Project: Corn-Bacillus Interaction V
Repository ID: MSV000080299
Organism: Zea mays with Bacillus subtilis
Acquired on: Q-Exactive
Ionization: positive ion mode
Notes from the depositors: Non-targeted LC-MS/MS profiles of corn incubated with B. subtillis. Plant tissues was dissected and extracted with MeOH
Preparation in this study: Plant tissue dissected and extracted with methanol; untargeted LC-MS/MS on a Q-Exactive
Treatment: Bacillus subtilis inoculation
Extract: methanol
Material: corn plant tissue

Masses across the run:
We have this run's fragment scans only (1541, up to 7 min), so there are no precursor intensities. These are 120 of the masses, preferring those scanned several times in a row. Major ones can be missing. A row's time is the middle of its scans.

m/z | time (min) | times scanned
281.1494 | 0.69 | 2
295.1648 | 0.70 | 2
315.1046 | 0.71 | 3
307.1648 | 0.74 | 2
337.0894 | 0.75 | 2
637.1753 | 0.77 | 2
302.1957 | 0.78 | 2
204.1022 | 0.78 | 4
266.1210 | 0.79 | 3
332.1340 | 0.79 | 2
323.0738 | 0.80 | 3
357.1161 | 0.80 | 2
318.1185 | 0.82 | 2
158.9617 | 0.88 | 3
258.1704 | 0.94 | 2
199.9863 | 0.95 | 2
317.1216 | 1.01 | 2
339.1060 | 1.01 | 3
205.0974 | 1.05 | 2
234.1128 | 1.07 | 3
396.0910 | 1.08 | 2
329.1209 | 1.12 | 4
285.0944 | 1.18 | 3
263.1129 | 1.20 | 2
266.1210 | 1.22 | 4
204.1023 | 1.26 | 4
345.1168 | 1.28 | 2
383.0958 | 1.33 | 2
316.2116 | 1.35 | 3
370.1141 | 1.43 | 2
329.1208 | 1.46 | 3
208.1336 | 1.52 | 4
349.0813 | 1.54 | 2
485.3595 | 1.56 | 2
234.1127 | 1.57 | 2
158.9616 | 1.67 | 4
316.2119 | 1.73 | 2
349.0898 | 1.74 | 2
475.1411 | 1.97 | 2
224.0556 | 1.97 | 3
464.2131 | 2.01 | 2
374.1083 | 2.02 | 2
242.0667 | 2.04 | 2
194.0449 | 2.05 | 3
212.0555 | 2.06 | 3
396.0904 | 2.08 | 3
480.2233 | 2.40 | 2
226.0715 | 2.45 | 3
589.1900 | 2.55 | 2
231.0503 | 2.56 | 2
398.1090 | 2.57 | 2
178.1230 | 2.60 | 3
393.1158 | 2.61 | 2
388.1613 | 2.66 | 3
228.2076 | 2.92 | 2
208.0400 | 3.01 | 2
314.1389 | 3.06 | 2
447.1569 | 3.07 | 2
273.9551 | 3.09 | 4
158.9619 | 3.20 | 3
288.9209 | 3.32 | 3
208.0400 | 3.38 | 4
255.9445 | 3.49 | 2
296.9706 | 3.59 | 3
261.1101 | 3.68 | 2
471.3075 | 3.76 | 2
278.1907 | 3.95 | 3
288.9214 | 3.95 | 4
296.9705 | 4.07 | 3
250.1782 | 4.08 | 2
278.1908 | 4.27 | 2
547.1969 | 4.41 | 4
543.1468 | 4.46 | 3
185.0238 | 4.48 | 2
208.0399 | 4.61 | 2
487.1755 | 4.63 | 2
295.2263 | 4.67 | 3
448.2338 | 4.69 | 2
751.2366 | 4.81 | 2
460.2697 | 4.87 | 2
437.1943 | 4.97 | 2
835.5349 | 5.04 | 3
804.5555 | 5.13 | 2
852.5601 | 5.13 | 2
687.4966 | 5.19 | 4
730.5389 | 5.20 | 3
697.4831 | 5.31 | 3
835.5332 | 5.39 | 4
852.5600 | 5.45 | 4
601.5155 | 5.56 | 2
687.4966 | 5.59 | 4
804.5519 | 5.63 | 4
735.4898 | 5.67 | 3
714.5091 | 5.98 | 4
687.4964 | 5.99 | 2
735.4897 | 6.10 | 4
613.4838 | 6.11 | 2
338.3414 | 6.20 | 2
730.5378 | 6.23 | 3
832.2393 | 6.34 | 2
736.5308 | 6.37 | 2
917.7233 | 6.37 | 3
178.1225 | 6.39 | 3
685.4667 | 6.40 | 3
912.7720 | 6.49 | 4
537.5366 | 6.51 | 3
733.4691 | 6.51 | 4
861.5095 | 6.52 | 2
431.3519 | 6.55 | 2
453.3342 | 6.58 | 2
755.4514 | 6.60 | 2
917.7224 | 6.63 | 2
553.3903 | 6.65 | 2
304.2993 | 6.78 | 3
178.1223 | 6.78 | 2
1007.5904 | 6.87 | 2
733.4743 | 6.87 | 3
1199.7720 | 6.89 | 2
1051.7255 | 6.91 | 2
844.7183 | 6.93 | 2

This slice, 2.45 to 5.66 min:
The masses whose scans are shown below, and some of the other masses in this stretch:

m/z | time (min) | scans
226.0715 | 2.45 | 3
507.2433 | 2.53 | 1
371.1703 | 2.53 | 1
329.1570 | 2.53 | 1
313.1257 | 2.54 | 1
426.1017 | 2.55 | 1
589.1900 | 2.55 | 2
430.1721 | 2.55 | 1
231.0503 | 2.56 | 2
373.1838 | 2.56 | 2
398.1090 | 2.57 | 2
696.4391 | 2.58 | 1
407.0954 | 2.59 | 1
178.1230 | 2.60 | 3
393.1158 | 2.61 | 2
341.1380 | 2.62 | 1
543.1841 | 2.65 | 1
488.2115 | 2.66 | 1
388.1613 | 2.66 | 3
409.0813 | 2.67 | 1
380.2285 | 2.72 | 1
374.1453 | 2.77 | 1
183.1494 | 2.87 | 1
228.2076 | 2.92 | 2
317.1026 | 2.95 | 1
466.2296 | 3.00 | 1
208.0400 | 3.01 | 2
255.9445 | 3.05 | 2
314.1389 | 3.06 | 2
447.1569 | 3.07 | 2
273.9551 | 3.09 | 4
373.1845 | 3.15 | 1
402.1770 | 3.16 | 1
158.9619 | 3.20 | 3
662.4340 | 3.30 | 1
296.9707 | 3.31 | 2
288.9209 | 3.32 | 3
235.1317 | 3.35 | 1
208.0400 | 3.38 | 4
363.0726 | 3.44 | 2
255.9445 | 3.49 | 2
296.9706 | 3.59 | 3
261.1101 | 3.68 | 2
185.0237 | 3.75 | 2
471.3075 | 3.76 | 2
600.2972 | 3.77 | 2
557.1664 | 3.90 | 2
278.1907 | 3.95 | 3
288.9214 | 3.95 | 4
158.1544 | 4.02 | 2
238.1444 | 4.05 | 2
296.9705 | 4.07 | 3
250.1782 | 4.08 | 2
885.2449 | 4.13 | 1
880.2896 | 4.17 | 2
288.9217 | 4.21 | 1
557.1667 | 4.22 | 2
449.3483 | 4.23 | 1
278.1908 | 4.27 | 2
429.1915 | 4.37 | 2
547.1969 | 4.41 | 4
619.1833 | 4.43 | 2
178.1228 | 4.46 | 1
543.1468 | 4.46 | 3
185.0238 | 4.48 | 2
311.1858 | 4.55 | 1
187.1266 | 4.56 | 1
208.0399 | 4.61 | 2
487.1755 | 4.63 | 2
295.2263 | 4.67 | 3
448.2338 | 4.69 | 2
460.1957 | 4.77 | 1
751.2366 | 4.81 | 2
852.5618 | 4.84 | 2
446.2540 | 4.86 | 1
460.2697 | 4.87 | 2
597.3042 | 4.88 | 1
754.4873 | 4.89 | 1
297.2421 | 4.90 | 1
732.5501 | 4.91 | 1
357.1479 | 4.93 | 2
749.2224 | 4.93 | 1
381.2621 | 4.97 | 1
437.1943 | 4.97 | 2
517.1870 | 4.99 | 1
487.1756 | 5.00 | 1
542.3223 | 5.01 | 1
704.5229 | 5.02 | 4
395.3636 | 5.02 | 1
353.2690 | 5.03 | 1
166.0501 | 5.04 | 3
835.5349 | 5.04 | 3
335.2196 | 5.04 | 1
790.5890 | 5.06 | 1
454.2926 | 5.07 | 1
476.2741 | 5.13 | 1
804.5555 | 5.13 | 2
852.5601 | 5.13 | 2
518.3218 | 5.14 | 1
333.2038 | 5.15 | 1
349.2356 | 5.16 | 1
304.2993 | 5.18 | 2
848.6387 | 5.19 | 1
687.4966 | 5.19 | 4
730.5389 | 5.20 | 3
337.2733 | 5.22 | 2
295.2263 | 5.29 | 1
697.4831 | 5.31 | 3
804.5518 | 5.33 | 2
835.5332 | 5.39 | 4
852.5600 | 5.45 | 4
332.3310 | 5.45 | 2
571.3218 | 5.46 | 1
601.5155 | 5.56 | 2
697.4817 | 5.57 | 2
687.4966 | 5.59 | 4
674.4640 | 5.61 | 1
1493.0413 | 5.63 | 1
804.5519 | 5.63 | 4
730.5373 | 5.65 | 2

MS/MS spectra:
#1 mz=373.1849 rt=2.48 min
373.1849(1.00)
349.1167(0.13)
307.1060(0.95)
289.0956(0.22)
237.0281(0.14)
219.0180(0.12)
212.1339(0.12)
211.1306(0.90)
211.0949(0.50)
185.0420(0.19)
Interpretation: Ion formula probably C16H30NaO8+. This scan alone may not settle the call.

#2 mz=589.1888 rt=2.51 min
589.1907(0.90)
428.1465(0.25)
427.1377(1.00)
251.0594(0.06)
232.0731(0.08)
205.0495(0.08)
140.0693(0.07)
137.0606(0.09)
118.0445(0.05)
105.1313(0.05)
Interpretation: Ion formula probably C27H34NaO13+.
Structure candidates for C27H34O13 [M+Na]+, most likely first: 27% COc1cc(CC2C(=O)OCC2C(O)c2cc(OC)c(OC3OC(CO)C(O)C(O)C3O)c(OC)c2)ccc1O; 73% other
Peaks: 137.0606: C8H9O2+; 205.0495: C11H9O4+; 427.1377: C21H24NaO8+; 428.1465: C23H24O8+•; 589.1907: precursor

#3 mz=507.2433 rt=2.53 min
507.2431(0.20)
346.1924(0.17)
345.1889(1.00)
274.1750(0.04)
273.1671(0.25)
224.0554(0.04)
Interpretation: Likely formula C21H40O12 ([M+Na]+, ion C21H40NaO12+).
Peaks: 273.1671: C12H26NaO5+; 345.1889: C15H30NaO7+; 507.2431: precursor

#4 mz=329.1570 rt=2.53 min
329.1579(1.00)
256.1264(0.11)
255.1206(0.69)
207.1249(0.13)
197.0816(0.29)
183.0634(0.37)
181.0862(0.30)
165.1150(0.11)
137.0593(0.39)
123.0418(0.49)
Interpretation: Likely formula C14H26O7 ([M+Na]+, ion C14H26NaO7+).
Peaks: 123.0418: C5H8NaO2+; 137.0593: C8H9O2+; 183.0634: C7H12NaO4+; 255.1206: C11H20NaO5+; 329.1579: precursor

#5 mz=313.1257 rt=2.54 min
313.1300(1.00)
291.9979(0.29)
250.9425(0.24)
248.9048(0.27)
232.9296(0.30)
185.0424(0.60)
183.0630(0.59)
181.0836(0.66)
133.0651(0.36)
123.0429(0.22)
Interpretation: Losses from the precursor: C5H8O4 to 181.0836.

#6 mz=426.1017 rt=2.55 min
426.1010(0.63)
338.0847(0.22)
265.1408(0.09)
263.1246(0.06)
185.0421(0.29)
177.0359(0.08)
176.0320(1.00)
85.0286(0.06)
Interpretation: Likely formula C16H21NO11 ([M+Na]+, ion C16H21NNaO11+).
Peaks: 85.0286: C4H5O2+; 176.0320: C7H7NNaO3+; 185.0421: C6H10NaO5+; 263.1246: C13H20NaO4+; 338.0847: C13H17NNaO8+; 426.1010: precursor

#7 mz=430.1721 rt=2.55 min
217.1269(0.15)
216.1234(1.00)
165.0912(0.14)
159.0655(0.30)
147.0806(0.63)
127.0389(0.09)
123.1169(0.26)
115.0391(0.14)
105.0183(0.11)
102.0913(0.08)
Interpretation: Ion formula probably C19H28NO10+.
Peaks: 105.0183: C3H5O4+; 115.0391: C5H7O3+; 123.1169: C9H15+; 127.0389: C6H7O3+; 147.0806: C10H11O+; 159.0655: C7H11O4+; 165.0912: C10H13O2+; 216.1234: C10H18NO4+

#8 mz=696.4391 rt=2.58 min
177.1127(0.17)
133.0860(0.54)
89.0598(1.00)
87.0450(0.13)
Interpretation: [M+NH4]+ of C30H62O16, probably HO-PEG15-OH, OCCOCCOCCOCCOCCOCCOCCOCCOCCOCCOCCOCCOCCOCCOCCO. Class: Organooxygen compounds.
Structure candidates for C30H62O16 [M+NH4]+, most likely first: 89% HO-PEG15-OH, OCCOCCOCCOCCOCCOCCOCCOCCOCCOCCOCCOCCOCCOCCOCCO; 11% other
Peaks: 87.0450: C4H7O2+; 89.0598: C4H9O2+ (*CCOCCO); 133.0860: C6H13O3+ (*CCOCCOCCO); 177.1127: C8H17O4+ (*CCOCCOCCOCCO)

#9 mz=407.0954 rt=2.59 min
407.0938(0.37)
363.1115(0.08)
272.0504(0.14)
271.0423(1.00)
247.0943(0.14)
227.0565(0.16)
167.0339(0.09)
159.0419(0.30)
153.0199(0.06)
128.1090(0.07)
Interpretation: Likely formula C17H20O10 ([M+Na]+, ion C17H20NaO10+). Class: Organooxygen compounds.
Peaks: 159.0419: C8H8NaO2+; 167.0339: C8H7O4+; 247.0943: C12H16NaO4+; 271.0423: C9H12NaO8+; 407.0938: precursor

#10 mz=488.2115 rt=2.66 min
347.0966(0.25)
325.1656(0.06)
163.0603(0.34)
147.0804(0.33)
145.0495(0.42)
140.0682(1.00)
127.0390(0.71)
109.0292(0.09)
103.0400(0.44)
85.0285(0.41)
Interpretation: Likely formula C22H30O11 ([M+NH4]+, ion C22H34NO11+).
Structure candidates for C22H30O11 [M+NH4]+, most likely first: 15% C=CCc1ccc(OC2OC(COC(=O)CC(C)(O)CC(=O)O)C(O)C(O)C2O)c(OC)c1 (in silico); 85% other
Peaks: 85.0285: C4H5O2+; 109.0292: C6H5O2+; 127.0390: C6H7O3+; 145.0495: C6H9O4+; 147.0804: C10H11O+; 163.0603: C6H11O5+; 325.1656: C17H25O6+; 347.0966: C14H19O10+

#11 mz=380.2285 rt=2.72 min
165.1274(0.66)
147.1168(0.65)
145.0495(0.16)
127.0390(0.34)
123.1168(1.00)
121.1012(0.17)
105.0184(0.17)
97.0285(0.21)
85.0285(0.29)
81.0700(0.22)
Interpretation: Likely formula C17H30O8 ([M+NH4]+, ion C17H34NO8+). Class: Fatty Acyls. This ion alone may not settle the call.
Peaks: 81.0700: C6H9+; 85.0285: C4H5O2+; 97.0285: C5H5O2+; 105.0184: C3H5O4+; 121.1012: C9H13+; 123.1168: C9H15+; 127.0390: C6H7O3+; 145.0495: C6H9O4+; 147.1168: C11H15+; 165.1274: C11H17O+

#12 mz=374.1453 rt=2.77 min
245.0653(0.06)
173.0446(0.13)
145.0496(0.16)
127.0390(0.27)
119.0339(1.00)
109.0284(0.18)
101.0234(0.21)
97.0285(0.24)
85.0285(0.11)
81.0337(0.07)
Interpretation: Likely formula C16H20O9 ([M+NH4]+, ion C16H24NO9+).
Structure candidates for C16H20O9 [M+NH4]+, most likely first: 16% COC(=O)CC(=O)OCC1OC(Oc2ccccc2)C(O)C(O)C1O (in silico); 84% other
Peaks: 81.0337: C5H5O+; 85.0285: C4H5O2+; 97.0285: C5H5O2+; 101.0234: C4H5O3+; 109.0284: C6H5O2+; 119.0339: C4H7O4+; 127.0390: C6H7O3+; 145.0496: C6H9O4+; 173.0446: C7H9O5+; 245.0653: C10H13O7+

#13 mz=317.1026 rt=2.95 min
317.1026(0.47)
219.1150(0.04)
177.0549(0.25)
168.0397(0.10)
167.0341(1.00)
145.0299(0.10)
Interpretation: Likely formula C17H16O6 ([M+H]+, ion C17H17O6+).
Structure candidates for C17H16O6 [M+H]+, most likely first: 10% COc1cc(O)c(C(=O)C=Cc2ccc(O)c(OC)c2)c(O)c1; 8% Eriodictyol 7,3'-dimethyl ether, COc1cc(O)c2c(c1)OC(c1ccc(O)c(OC)c1)CC2=O; 82% other
Peaks: 167.0341: C8H7O4+; 177.0549: C10H9O3+; 317.1026: precursor

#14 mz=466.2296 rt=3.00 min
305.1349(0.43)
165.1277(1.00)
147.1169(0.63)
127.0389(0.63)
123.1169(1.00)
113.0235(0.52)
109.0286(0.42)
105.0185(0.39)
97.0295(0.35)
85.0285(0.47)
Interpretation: Ion formula C20H36NO11+; adduct and structure open.
Peaks: 85.0285: C4H5O2+; 105.0185: C3H5O4+; 109.0286: C6H5O2+; 113.0235: C5H5O3+; 123.1169: C9H15+; 127.0389: C6H7O3+; 147.1169: C11H15+; 165.1277: C11H17O+

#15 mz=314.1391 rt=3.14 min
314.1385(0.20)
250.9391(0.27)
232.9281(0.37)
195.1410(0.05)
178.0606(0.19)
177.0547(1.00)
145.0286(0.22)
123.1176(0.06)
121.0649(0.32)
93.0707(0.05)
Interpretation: Ion formula C18H20NO4+; adduct and structure open. Class: Phenols.
Peaks: 93.0707: C7H9+; 121.0649: C8H9O+; 123.1176: C9H15+; 145.0286: C9H5O2+; 177.0547: C10H9O3+; 314.1385: precursor

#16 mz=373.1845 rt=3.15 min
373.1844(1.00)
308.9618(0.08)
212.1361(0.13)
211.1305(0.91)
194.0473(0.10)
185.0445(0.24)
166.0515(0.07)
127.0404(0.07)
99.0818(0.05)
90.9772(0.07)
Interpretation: Ion formula probably C21H26NO5+. The selected precursor is its M+1 isotope peak.

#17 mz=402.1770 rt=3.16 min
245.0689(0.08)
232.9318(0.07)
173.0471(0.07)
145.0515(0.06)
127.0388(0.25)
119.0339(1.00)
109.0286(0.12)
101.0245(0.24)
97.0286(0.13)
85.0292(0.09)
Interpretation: Likely formula C18H24O9 ([M+NH4]+, ion C18H28NO9+).
Structure candidates for C18H24O9 [M+NH4]+, most likely first: 19% COC(=O)CC(=O)OCC1OC(OCCc2ccccc2)C(O)C(O)C1O (in silico); 81% other
Peaks: 85.0292: C4H5O2+; 97.0286: C5H5O2+; 109.0286: C6H5O2+; 119.0339: C4H7O4+; 127.0388: C6H7O3+

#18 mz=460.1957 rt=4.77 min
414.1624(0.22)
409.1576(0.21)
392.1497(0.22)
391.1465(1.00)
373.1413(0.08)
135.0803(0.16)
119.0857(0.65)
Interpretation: Small ions: 135.0803 C9H11O+, 119.0857 C9H11+.

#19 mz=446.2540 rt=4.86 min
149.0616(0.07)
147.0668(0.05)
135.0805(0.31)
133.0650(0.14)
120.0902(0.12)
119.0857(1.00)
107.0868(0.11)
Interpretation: Ion formula probably C25H36NO6+. This scan alone may not settle the call.
Peaks: 119.0857: C9H11+; 133.0650: C9H9O+; 135.0805: C9H11O+

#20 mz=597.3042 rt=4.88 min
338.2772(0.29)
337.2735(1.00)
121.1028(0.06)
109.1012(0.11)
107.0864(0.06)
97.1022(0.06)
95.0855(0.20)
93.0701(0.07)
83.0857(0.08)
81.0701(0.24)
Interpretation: Tentatively the lipid LPI 18:2 (C27H49O12P, [M+H]+).
Peaks: 81.0701: C6H9+; 83.0857: C6H11+; 93.0701: C7H9+; 95.0855: C7H11+; 97.1022: C7H13+; 107.0864: C8H11+; 109.1012: C8H13+; 337.2735: C21H37O3+

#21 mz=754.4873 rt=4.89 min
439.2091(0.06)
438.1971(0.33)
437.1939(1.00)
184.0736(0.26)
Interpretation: Formula candidates: C37H73NO12P+ 0.54. Assuming C37H73NO12P+: fragment formulas: 439.2091 C19H36O9P+, 437.1939 C19H34O9P+, 184.0736 C5H15NO4P+.

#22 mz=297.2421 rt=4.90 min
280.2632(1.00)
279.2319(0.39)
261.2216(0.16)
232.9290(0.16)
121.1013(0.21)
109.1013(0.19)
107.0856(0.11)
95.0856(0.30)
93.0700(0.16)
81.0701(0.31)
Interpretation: Ion formula C18H33O3+; adduct and structure open.
Peaks: 81.0701: C6H9+; 93.0700: C7H9+; 95.0856: C7H11+; 107.0856: C8H11+; 109.1013: C8H13+; 121.1013: C9H13+; 261.2216: C18H29O+; 279.2319: C18H31O2+

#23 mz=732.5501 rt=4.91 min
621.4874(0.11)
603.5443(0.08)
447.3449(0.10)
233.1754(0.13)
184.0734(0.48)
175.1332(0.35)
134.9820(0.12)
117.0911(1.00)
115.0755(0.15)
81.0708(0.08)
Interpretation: Small ions: 117.0911 C6H13O2+, 115.0755 C6H11O2+.

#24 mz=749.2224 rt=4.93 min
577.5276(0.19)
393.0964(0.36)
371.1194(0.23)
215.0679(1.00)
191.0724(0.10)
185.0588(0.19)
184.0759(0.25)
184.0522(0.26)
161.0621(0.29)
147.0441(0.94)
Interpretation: Ion formula probably C40H38NaO13+. This ion alone may not settle the call.
Peaks: 147.0441: C9H7O2+; 184.0522: C12H8O2+•; 185.0588: C12H9O2+; 215.0679: C11H12NaO3+; 371.1194: C13H23O12+; 393.0964: C22H17O7+

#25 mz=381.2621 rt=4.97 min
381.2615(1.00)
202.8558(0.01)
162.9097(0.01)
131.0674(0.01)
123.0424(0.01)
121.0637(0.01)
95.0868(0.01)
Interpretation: Ion formula probably C20H38NaO5+. This ion alone may not settle the call.

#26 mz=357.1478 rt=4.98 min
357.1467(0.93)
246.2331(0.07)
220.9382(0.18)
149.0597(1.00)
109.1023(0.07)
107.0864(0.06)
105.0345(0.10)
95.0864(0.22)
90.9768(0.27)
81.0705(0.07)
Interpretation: Small ions: 81.0705 C6H9+.

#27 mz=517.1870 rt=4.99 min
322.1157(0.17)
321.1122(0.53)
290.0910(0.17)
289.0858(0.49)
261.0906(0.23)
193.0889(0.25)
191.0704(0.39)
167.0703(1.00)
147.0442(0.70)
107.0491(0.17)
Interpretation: Likely formula C30H28O8 ([M+H]+, ion C30H29O8+).
Peaks: 107.0491: C7H7O+; 147.0442: C9H7O2+; 167.0703: C9H11O3+; 191.0704: C11H11O3+; 261.0906: C18H13O2+; 289.0858: C19H13O3+; 321.1122: C20H17O4+

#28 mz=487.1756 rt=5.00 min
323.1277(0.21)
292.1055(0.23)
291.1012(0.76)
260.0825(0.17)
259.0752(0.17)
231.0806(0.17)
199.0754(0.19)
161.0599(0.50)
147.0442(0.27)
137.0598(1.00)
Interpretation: Likely formula C29H26O7 ([M+H]+, ion C29H27O7+).
Peaks: 137.0598: C8H9O2+; 147.0442: C9H7O2+; 161.0599: C10H9O2+; 199.0754: C13H11O2+; 231.0806: C17H11O+; 259.0752: C18H11O2+; 260.0825: C18H12O2+•; 291.1012: C19H15O3+; 323.1277: C20H19O4+

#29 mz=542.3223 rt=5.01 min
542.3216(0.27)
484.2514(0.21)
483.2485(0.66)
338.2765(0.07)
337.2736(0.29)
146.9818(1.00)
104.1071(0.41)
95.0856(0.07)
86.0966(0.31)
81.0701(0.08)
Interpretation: Likely formula C26H50NO7P ([M+Na]+, ion C26H50NNaO7P+). Class: Glycerophospholipids.
Peaks: 81.0701: C6H9+; 86.0966: C5H12N+; 95.0856: C7H11+; 104.1071: C5H14NO+; 146.9818: C2H5NaO4P+; 337.2736: C21H37O3+; 483.2485: C23H41NaO7P+; 542.3216: precursor

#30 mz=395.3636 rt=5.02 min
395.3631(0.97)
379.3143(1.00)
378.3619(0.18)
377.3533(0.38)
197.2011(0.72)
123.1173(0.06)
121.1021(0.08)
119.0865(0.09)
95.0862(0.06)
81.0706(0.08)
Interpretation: Likely formula C24H46N2O2 ([M+H]+, ion C24H47N2O2+).
Structure candidates for C24H46N2O2 [M+H]+, most likely first: 34% 1,14-diazacyclohexacosane-2,15-dione, O=C1CCCCCCCCCCCNC(=O)CCCCCCCCCCCN1; 66% other
Peaks: 81.0706: C6H9+; 95.0862: C7H11+; 119.0865: C9H11+; 121.1021: C9H13+; 123.1173: C9H15+; 197.2011: C12H25N2+; 377.3533: C24H45N2O+; 395.3631: precursor

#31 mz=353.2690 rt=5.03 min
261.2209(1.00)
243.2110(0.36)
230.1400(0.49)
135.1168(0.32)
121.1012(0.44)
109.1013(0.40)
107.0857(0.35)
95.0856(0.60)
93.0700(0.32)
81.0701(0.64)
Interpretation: Tentatively the lipid MG 18:3 (C21H36O4, [M+H]+).
Peaks: 81.0701: C6H9+; 93.0700: C7H9+; 95.0856: C7H11+; 107.0857: C8H11+; 109.1013: C8H13+; 121.1012: C9H13+; 135.1168: C10H15+; 243.2110: C18H27+; 261.2209: C18H29O+

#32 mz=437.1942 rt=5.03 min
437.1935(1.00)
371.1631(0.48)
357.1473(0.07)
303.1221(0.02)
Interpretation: [M+Na]+ of C24H30O6; best candidate, uncertain: Eplerenone, COC(=O)C1CC2=CC(=O)CCC2(C)C23OC2CC2(C)C(CCC24CCC(=O)O4)C13.
Structure candidates for C24H30O6 [M+Na]+, most likely first: 69% Eplerenone, COC(=O)C1CC2=CC(=O)CCC2(C)C23OC2CC2(C)C(CCC24CCC(=O)O4)C13; 31% other
Peaks: 303.1221: C17H19O5+; 437.1935: precursor

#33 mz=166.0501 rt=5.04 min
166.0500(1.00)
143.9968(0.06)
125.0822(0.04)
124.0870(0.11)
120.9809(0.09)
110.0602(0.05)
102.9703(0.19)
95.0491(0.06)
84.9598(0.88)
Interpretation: Reads as calcium adduct ion (CaC2H12N3O3+).

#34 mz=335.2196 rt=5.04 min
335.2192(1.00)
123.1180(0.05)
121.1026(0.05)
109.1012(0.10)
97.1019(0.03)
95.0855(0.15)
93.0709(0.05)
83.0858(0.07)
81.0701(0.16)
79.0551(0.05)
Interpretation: Likely formula C18H32O4 ([M+Na]+, ion C18H32NaO4+).
Peaks: 79.0551: C6H7+; 81.0701: C6H9+; 83.0858: C6H11+; 93.0709: C7H9+; 95.0855: C7H11+; 97.1019: C7H13+; 109.1012: C8H13+; 335.2192: precursor

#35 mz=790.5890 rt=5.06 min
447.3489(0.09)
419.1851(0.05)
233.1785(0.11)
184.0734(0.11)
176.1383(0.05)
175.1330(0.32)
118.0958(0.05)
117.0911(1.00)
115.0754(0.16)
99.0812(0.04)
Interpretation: [M+NH4]+ of C39H80O14, probably CC(O)COC(C)COC(C)COC(C)COC(C)COC(C)COC(C)COC(C)COC(C)COC(C)COC(C)COC(C)COC(C)CO. Class: Organooxygen compounds.
Structure candidates for C39H80O14 [M+NH4]+, most likely first: 74% CC(O)COC(C)COC(C)COC(C)COC(C)COC(C)COC(C)COC(C)COC(C)COC(C)COC(C)COC(C)COC(C)CO; 26% other
Peaks: 99.0812: C6H11O+; 115.0754: C6H11O2+; 117.0911: C6H13O2+; 175.1330: C9H19O3+; 233.1785: C15H23NO+•

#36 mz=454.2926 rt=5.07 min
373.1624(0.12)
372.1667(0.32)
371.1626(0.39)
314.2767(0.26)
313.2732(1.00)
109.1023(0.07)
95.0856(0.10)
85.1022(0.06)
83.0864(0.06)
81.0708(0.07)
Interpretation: lysophosphatidylethanolamine; LPE 16:0; C21H44NO7P; [M+H]+.
Peaks: 81.0708: C6H9+; 83.0864: C6H11+; 85.1022: C6H13+; 95.0856: C7H11+; 313.2732: C19H37O3+

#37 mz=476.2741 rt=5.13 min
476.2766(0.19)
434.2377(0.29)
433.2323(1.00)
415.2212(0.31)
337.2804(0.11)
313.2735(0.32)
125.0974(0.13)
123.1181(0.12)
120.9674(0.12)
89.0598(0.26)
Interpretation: Comes out with scan 36, and together they fit one molecule, C21H44NO7P, as [M+H]+ there and [M+Na]+ here. Probably LPE 16:0, C21H44NO7P, as [M+Na]+.
Peaks: 89.0598: C4H9O2+; 313.2735: C19H37O3+; 415.2212: C19H37NaO6P+; 433.2323: C19H39NaO7P+; 476.2766: precursor

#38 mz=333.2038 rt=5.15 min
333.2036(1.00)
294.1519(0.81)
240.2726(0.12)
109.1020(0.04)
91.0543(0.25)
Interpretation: Ion formula C18H30NaO4+; adduct and structure open. This scan alone may not settle the call.

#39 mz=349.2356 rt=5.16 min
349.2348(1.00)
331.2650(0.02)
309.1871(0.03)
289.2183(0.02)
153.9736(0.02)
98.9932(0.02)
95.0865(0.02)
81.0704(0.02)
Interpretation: Ion formula C19H34NaO4+; adduct and structure open. This ion alone may not settle the call.

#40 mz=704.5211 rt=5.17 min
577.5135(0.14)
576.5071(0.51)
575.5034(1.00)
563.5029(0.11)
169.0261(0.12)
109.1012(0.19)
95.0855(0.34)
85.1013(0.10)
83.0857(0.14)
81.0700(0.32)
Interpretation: Likely formula C38H71O8P ([M+NH4]+, ion C38H75NO8P+). Class: Glycerophospholipids.
Peaks: 81.0700: C6H9+; 83.0857: C6H11+; 85.1013: C6H13+; 95.0855: C7H11+; 109.1012: C8H13+; 169.0261: C4H10O5P+; 563.5029: C36H67O4+; 575.5034: C37H67O4+

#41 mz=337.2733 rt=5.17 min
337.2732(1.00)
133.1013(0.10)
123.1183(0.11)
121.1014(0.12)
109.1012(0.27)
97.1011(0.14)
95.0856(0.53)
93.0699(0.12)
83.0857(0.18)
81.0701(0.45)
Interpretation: Tentatively the lipid MG 18:2 (C21H38O4, [M+H-H2O]+).
Peaks: 81.0701: C6H9+; 83.0857: C6H11+; 93.0699: C7H9+; 95.0856: C7H11+; 97.1011: C7H13+; 109.1012: C8H13+; 121.1014: C9H13+; 133.1013: C10H13+; 337.2732: precursor

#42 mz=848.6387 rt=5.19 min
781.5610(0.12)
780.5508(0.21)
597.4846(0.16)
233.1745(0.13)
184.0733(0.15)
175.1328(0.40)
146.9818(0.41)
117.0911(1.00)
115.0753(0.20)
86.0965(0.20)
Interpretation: Small ions: 117.0911 C6H13O2+, 115.0753 C6H11O2+, 86.0965 C5H12N+.

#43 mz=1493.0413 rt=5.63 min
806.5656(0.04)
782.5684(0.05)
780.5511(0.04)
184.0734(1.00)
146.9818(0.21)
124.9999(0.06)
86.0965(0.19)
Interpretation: Probably PE 36:5, C41H72NO8P, as [2M+NH4]+. This ion alone may not settle the call.
Peaks: 86.0965: C5H12N+; 124.9999: C2H6O4P+; 184.0734: C5H15NO4P+

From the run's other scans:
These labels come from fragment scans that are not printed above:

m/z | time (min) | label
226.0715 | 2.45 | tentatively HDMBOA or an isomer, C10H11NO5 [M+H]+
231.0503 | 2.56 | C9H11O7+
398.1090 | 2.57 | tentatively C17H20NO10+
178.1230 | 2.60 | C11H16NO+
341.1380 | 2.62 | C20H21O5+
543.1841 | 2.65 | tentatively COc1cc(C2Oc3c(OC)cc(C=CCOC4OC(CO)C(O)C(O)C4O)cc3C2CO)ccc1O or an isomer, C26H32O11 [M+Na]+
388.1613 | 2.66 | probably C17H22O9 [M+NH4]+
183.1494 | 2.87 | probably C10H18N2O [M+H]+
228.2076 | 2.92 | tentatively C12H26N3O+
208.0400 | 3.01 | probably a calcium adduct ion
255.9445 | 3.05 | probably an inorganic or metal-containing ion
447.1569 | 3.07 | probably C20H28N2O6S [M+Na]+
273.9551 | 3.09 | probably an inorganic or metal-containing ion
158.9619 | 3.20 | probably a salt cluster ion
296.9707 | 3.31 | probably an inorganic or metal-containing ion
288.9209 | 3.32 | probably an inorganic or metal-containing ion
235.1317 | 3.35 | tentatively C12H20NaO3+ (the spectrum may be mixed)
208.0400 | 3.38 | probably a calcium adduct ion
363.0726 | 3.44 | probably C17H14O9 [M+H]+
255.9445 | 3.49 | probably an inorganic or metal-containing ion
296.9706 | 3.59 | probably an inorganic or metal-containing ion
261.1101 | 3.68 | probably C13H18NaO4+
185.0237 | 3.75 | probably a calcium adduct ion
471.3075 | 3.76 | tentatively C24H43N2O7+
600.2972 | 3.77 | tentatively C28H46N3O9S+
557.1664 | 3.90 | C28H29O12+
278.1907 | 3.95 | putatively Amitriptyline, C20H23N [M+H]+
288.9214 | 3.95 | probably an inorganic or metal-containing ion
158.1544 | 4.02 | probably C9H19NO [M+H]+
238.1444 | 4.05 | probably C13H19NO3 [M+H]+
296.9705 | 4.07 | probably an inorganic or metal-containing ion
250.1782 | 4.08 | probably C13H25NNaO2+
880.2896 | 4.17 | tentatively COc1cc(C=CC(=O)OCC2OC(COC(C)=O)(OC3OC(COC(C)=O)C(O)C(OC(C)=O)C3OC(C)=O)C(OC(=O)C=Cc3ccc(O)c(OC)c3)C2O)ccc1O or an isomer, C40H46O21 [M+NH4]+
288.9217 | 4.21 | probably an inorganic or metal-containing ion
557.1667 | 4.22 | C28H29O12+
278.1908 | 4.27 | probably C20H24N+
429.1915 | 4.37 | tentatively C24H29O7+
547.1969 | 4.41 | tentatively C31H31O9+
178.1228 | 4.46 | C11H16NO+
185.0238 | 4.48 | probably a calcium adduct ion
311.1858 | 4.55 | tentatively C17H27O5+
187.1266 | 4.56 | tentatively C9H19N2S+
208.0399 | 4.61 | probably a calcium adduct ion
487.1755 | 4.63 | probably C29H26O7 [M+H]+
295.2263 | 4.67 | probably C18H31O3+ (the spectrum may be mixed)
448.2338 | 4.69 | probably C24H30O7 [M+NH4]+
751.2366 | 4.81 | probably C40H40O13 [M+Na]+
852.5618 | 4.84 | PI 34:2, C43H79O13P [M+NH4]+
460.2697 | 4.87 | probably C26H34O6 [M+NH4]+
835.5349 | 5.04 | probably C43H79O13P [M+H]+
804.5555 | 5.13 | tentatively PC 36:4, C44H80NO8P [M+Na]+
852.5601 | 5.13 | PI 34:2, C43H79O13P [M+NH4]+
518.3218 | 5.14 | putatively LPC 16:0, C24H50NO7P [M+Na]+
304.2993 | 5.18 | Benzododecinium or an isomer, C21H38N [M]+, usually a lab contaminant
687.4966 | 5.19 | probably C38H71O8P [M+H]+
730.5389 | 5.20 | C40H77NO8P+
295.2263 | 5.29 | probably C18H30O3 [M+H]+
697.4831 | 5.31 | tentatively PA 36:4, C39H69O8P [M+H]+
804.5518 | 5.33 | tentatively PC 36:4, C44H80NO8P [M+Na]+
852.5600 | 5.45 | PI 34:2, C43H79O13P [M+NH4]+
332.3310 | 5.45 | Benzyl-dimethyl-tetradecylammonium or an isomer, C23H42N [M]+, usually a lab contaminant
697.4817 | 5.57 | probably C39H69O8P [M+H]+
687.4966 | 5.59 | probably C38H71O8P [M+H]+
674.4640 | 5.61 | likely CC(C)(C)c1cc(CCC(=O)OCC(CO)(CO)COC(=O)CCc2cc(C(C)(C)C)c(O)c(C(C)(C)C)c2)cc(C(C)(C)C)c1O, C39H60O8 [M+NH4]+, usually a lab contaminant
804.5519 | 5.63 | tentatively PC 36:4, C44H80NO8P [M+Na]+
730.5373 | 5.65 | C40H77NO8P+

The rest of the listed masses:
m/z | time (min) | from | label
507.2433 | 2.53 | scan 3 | probably C21H40O12 [M+Na]+
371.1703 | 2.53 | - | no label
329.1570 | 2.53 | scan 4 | probably C14H26O7 [M+Na]+
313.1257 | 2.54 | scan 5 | no label
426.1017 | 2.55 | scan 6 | probably C16H21NO11 [M+Na]+
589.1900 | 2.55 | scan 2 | tentatively C27H34NaO13+
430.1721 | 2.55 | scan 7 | tentatively C19H28NO10+
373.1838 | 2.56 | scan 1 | tentatively C16H30NaO8+
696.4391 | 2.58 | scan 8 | likely HO-PEG15-OH, C30H62O16 [M+NH4]+, usually a lab contaminant
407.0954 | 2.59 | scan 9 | probably C17H20O10 [M+Na]+
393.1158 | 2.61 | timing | probably [M+Na]+ of the molecule that gives 388.1613 (C17H22O9)
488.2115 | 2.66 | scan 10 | probably C22H30O11 [M+NH4]+
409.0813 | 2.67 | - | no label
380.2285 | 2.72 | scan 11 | probably C17H30O8 [M+NH4]+
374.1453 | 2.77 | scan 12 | probably C16H20O9 [M+NH4]+
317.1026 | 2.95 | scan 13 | probably C17H16O6 [M+H]+
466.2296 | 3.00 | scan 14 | C20H36NO11+
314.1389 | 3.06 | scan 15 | C18H20NO4+
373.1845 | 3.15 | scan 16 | perhaps an isotope peak of C21H26NO5+
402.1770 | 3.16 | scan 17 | probably C18H24O9 [M+NH4]+
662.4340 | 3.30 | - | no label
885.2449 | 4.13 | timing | probably [M+Na]+ of the molecule that gives 880.2896 (C40H46O21)
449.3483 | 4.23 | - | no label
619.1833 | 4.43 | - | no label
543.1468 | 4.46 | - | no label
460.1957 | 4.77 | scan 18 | no label
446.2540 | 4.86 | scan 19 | tentatively C25H36NO6+
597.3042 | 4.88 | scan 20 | tentatively LPI 18:2, C27H49O12P [M+H]+
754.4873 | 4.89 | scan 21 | no label
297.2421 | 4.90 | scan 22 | C18H33O3+
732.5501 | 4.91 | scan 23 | no label
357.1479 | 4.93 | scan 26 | no label
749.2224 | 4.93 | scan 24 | tentatively C40H38NaO13+
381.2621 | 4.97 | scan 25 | tentatively C20H38NaO5+
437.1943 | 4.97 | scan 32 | tentatively Eplerenone, C24H30O6 [M+Na]+
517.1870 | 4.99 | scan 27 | probably C30H28O8 [M+H]+
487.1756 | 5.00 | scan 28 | probably C29H26O7 [M+H]+
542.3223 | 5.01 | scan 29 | probably C26H50NO7P [M+Na]+
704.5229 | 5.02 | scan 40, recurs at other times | probably C38H71O8P [M+NH4]+ (perhaps background, or a peak's tail)
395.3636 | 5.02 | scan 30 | probably C24H46N2O2 [M+H]+
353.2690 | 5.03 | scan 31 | tentatively MG 18:3, C21H36O4 [M+H]+
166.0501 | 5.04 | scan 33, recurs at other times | probably a calcium adduct ion (perhaps background, or a peak's tail)
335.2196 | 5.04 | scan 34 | probably C18H32O4 [M+Na]+
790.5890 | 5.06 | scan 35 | likely CC(O)COC(C)COC(C)COC(C)COC(C)COC(C)COC(C)COC(C)COC(C)COC(C)COC(C)COC(C)COC(C)CO, C39H80O14 [M+NH4]+, usually a lab contaminant
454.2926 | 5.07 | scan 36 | LPE 16:0, C21H44NO7P [M+H]+
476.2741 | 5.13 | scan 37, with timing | probably [M+Na]+ of the molecule that gives 454.2926 (LPE 16:0)
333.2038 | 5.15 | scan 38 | probably C18H30NaO4+
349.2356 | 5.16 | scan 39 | probably C19H34NaO4+
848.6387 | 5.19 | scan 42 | no label
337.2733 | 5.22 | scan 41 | tentatively MG 18:2, C21H38O4 [M+H-H2O]+
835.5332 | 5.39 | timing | probably [M+H]+ of the molecule that gives 852.5600 (PI 34:2)
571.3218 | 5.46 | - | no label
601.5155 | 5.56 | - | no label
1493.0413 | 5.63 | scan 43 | likely PE 36:5, C41H72NO8P [2M+NH4]+

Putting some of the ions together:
- At 2.66 min, 2 masses probably come from one molecule, C17H22O9: 388.1613 [M+NH4]+ and 393.1158 [M+Na]+.
- At 4.17 min, 2 masses probably come from one molecule, tentatively COc1cc(C=CC(=O)OCC2OC(COC(C)=O)(OC3OC(COC(C)=O)C(O)C(OC(C)=O)C3OC(C)=O)C(OC(=O)C=Cc3ccc(O)c(OC)c3)C2O)ccc1O or an isomer (C40H46O21): 880.2896 [M+NH4]+ and 885.2449 [M+Na]+.
- At 5.07 min, 2 masses probably come from one molecule, LPE 16:0 (C21H44NO7P): 454.2926 [M+H]+ and 476.2741 [M+Na]+.
- At 5.45 min, 2 masses probably come from one molecule, PI 34:2 (C43H79O13P): 852.5600 [M+NH4]+ and 835.5332 [M+H]+.